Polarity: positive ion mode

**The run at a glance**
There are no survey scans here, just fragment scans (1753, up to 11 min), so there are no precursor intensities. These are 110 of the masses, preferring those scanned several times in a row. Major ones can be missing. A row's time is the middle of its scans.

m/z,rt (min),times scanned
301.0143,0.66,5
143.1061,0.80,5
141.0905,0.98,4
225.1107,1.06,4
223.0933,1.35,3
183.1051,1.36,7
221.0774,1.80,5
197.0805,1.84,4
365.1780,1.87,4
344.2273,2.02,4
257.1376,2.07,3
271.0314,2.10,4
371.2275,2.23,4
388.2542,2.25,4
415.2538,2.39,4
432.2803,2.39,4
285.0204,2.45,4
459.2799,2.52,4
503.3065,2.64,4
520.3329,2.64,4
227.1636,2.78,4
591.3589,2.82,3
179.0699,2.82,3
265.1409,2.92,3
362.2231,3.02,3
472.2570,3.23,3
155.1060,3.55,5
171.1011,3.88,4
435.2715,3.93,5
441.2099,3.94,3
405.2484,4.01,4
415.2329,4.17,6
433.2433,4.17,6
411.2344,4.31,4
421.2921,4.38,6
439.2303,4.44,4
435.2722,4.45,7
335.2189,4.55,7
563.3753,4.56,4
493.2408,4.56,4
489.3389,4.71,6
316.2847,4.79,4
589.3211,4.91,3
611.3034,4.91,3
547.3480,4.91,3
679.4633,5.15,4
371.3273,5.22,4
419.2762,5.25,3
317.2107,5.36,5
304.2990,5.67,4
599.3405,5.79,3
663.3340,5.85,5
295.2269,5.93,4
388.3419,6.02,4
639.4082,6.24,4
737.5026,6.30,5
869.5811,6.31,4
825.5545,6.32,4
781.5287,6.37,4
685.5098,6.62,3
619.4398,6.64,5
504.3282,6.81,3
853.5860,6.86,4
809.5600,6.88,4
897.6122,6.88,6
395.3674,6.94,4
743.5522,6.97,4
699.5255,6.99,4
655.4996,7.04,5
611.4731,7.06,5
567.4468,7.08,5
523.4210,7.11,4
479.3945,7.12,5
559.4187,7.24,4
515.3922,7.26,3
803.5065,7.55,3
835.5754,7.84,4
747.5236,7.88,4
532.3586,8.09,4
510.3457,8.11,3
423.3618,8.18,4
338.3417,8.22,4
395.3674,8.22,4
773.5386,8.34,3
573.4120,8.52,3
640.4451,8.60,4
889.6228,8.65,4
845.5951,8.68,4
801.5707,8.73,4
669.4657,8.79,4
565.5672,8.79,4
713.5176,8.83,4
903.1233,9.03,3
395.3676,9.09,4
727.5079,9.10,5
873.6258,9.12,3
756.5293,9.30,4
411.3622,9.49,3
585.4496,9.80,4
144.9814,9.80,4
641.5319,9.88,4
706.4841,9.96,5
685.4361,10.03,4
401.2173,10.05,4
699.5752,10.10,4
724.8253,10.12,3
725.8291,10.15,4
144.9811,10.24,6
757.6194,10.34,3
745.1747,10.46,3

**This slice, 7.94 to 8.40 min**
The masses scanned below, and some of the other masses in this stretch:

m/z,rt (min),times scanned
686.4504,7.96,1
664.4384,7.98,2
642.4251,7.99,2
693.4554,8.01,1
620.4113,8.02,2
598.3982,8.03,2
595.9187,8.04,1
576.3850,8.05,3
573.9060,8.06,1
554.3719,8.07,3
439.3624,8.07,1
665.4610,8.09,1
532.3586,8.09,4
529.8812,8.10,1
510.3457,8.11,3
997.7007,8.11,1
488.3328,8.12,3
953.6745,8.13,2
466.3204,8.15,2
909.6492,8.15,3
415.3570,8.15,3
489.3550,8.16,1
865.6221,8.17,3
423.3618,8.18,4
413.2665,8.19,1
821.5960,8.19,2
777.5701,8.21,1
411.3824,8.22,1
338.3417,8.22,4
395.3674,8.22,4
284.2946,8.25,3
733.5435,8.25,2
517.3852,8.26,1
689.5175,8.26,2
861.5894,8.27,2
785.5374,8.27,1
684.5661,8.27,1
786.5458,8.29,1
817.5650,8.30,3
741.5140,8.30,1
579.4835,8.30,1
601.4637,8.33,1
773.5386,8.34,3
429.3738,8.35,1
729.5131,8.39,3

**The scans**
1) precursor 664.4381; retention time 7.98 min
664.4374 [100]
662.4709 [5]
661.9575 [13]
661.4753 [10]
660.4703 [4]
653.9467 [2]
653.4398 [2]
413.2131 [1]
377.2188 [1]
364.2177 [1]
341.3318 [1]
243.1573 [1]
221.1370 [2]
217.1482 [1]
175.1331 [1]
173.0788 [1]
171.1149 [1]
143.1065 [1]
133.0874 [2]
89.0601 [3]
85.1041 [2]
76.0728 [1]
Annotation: Fragments with one fitting formula: 143.1065 C8H15O2+, 89.0601 C4H9O2+.

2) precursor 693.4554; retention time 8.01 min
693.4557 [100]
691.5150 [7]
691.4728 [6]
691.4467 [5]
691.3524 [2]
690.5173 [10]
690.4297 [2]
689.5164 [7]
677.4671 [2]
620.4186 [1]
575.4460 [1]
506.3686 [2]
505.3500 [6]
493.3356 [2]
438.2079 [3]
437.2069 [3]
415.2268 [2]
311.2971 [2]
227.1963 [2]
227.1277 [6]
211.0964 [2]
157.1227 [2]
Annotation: Ion formula C37H66NaO10+; adduct and structure open. This scan alone may not settle the call.

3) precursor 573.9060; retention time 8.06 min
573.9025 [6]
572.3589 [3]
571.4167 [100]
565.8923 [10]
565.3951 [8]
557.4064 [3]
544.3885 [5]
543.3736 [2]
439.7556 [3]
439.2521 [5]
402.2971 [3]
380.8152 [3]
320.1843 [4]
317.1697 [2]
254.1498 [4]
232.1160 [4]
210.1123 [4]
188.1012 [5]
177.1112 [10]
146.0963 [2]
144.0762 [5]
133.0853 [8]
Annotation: Fragments with one fitting formula: 144.0762 C5H10N3O2+, 133.0853 C6H13O3+.

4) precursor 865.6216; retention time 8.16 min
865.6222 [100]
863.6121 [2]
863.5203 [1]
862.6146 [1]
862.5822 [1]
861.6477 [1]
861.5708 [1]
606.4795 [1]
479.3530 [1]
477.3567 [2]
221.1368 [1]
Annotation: Best ion formula, uncertain: C44H90NaO14+. This ion alone may not settle the call.

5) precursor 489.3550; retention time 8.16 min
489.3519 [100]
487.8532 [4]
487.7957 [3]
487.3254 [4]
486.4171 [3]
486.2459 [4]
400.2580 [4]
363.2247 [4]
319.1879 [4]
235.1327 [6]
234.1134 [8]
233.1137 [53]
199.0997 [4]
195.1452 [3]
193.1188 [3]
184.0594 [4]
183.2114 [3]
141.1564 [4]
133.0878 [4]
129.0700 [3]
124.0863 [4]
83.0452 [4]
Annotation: Fragments with one fitting formula: 129.0700 C10H9+, 124.0863 C6H10N3+.

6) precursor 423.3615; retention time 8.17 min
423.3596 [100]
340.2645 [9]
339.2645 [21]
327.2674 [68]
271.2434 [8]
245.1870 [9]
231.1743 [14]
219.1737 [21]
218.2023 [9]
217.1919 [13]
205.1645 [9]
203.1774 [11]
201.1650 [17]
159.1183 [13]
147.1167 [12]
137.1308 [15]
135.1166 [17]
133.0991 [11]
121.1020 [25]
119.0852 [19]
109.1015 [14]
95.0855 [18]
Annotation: Ion formula C30H47O+; adduct and structure open. This scan alone may not settle the call.
Peak assignments: 423.3596 C30H47O+ precursor; 327.2674 C23H35O+; 231.1743 C16H23O+; 219.1737 C15H23O+; 218.2023 C16H26+•; 147.1167 C11H15+; 135.1166 C10H15+; 119.0852 C9H11+; 109.1015 C8H13+; 95.0855 C7H11+

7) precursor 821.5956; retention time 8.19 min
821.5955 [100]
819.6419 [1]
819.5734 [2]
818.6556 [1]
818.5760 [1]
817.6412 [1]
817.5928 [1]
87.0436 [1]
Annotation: Best ion formula, uncertain: C42H86NaO13+. This ion alone may not settle the call.

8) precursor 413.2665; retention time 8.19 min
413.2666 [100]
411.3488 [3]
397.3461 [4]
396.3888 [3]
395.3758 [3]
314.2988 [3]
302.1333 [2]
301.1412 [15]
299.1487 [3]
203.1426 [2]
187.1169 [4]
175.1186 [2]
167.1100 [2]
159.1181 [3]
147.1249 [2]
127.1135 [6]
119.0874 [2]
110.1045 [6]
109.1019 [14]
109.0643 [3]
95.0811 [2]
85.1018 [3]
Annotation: Best ion formula, uncertain: C24H38NaO4+.

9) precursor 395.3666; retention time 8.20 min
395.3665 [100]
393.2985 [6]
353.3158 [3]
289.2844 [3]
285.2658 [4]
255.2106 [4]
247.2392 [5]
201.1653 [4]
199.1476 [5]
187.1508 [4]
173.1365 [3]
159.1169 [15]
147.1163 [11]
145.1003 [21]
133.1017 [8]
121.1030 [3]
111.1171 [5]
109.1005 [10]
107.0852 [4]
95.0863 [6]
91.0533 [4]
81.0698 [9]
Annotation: Best ion formula, uncertain: C29H47+.
Peak assignments: 395.3665 C29H47+ precursor; 255.2106 C19H27+; 199.1476 C15H19+; 159.1169 C12H15+; 147.1163 C11H15+; 145.1003 C11H13+; 133.1017 C10H13+; 111.1171 C8H15+; 109.1005 C8H13+; 107.0852 C8H11+; 91.0533 C7H7+; 81.0698 C6H9+

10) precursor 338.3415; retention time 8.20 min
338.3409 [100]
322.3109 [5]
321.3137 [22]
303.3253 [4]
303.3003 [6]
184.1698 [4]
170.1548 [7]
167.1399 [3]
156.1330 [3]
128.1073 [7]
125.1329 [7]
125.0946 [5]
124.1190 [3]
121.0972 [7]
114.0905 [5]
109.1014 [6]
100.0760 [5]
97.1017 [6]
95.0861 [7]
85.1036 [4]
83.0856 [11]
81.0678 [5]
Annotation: Ion C22H44NO+, likely [M+H]+ of C22H43NO; structure open.
Peak assignments: 338.3409 C22H44NO+ precursor; 322.3109 C21H40NO+; 321.3137 C22H41O+; 184.1698 C11H22NO+; 128.1073 C7H14NO+; 125.1329 C9H17+; 114.0905 C6H12NO+; 109.1014 C8H13+; 100.0760 C5H10NO+; 97.1017 C7H13+; 95.0861 C7H11+; 83.0856 C6H11+

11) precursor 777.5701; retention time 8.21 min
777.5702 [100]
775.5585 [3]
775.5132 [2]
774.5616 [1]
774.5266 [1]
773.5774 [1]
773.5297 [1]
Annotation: Ion formula C40H82NaO12+; adduct and structure open. This ion alone may not settle the call.

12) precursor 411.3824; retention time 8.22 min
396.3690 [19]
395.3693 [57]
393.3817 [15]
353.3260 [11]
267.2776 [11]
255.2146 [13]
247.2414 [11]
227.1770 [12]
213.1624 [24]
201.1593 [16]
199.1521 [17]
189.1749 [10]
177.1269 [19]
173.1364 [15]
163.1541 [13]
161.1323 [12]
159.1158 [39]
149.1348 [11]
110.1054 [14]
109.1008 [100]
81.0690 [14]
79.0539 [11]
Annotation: Ion formula C26H51O3+; adduct and structure open. This scan alone may not settle the call.

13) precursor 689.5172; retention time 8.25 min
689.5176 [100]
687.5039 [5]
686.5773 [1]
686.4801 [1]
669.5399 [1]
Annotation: Likely inorganic or metal-containing ion.

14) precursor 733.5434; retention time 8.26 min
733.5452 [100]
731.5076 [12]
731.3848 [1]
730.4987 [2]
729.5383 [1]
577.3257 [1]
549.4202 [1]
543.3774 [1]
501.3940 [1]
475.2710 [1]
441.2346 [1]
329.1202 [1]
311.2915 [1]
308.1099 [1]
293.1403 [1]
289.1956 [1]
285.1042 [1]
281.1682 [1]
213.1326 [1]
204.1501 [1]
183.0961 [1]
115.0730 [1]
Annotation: Best ion formula, uncertain: C38H78NaO11+. This ion alone may not settle the call.

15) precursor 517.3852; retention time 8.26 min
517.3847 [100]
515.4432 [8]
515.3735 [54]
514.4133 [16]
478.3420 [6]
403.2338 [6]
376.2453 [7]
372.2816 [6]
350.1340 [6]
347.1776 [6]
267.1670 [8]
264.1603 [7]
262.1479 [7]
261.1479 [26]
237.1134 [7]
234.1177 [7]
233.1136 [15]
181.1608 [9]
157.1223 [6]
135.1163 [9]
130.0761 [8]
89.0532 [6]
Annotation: Fragments with one fitting formula: 157.1223 C9H17O2+, 135.1163 C10H15+.

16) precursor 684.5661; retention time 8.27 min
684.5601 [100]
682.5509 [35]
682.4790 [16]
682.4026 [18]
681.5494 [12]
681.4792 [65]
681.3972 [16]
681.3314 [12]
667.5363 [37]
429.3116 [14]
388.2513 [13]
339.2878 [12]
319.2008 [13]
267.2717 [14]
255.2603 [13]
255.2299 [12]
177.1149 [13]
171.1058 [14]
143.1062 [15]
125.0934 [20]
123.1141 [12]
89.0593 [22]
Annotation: Neutral losses: NH3 to 667.5363. Fragments with one fitting formula: 143.1062 C8H15O2+, 89.0593 C4H9O2+.

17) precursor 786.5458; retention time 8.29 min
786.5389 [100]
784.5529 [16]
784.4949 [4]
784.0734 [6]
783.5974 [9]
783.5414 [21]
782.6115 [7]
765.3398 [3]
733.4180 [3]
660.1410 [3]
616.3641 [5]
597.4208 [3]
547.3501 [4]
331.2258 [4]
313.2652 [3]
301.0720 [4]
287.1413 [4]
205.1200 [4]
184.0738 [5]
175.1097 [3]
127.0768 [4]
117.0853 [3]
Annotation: Best ion formula, uncertain: C46H77NO7P+. This scan alone may not settle the call.

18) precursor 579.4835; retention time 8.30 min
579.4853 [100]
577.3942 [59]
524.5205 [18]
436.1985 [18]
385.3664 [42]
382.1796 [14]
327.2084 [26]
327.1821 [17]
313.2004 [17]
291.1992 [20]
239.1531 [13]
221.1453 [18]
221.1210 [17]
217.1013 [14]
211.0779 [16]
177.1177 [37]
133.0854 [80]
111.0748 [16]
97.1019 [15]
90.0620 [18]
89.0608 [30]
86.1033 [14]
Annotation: Fragments with one fitting formula: 133.0854 C6H13O3+.

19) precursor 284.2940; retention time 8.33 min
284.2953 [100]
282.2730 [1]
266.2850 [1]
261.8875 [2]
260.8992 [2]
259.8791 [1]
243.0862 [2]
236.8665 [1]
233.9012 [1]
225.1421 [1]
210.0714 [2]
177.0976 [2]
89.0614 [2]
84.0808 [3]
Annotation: Best ion formula, uncertain: C18H38NO+.

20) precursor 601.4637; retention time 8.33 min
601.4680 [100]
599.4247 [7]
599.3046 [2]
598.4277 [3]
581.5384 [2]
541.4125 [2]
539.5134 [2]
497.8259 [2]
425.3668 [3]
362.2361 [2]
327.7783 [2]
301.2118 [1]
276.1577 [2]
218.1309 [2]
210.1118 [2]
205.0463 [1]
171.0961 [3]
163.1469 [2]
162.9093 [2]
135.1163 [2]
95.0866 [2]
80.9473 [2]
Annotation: Fragments with one fitting formula: 135.1163 C10H15+.

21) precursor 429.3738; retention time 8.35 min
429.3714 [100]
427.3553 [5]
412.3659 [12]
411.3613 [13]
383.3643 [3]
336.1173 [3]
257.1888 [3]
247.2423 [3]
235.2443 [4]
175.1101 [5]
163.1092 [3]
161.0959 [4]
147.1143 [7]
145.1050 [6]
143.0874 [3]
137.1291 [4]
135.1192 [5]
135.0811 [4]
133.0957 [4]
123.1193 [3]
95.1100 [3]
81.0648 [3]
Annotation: Best ion formula, uncertain: C29H49O2+.

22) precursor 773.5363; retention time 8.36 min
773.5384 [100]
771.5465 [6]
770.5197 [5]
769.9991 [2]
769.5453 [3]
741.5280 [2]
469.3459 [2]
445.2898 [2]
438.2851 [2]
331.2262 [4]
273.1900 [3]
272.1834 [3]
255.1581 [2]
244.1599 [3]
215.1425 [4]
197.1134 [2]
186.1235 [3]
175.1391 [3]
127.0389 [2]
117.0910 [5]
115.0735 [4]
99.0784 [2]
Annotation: Fragments with one fitting formula: 127.0389 C6H7O3+, 117.0910 C6H13O2+.

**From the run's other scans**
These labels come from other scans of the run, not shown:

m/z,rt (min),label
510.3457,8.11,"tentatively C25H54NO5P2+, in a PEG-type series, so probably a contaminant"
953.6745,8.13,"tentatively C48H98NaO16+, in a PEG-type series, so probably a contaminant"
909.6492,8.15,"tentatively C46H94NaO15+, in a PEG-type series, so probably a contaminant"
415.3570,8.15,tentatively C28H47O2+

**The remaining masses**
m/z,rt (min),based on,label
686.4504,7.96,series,"probably a PEG-type polymer or detergent, one of a series with steps of C2H4O"
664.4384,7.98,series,"probably a PEG-type polymer or detergent, one of a series with steps of C2H4O"
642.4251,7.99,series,"probably a PEG-type polymer or detergent, one of a series with steps of C2H4O"
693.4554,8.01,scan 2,probably C37H66NaO10+
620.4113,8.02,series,"probably a PEG-type polymer or detergent, one of a series with steps of C2H4O"
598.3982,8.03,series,"probably a PEG-type polymer or detergent, one of a series with steps of C2H4O"
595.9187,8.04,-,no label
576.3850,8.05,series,"probably a PEG-type polymer or detergent, one of a series with steps of C2H4O"
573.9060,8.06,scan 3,no label
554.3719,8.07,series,"probably a PEG-type polymer or detergent, one of a series with steps of C2H4O"
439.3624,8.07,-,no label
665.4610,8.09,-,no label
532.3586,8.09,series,"probably a PEG-type polymer or detergent, one of a series with steps of C2H4O"
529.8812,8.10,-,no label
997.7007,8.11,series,"probably a PEG-type polymer or detergent, one of a series with steps of C2H4O"
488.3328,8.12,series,"probably a PEG-type polymer or detergent, one of a series with steps of C2H4O"
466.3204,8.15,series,"probably a PEG-type polymer or detergent, one of a series with steps of C2H4O"
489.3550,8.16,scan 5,no label
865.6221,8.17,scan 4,"tentatively C44H90NaO14+, in a PEG-type series, so probably a contaminant"
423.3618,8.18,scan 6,probably C30H47O+
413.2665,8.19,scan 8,tentatively C24H38NaO4+
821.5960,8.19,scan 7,"tentatively C42H86NaO13+, in a PEG-type series, so probably a contaminant"
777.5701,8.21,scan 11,"probably C40H82NaO12+, in a PEG-type series, so probably a contaminant"
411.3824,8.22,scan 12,probably C26H51O3+
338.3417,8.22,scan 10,probably C22H43NO [M+H]+
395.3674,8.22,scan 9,tentatively C29H47+
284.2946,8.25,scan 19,tentatively C18H38NO+
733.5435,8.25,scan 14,"tentatively C38H78NaO11+, in a PEG-type series, so probably a contaminant"
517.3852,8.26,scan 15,no label
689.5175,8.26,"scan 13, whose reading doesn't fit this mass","probably a PEG-type polymer or detergent, one of a series with steps of C2H4O"
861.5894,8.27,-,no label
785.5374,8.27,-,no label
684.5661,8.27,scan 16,no label
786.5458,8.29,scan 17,tentatively C46H77NO7P+
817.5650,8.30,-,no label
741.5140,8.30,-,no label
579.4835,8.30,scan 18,no label
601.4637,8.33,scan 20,no label
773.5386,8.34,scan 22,no label
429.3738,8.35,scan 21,tentatively C29H49O2+
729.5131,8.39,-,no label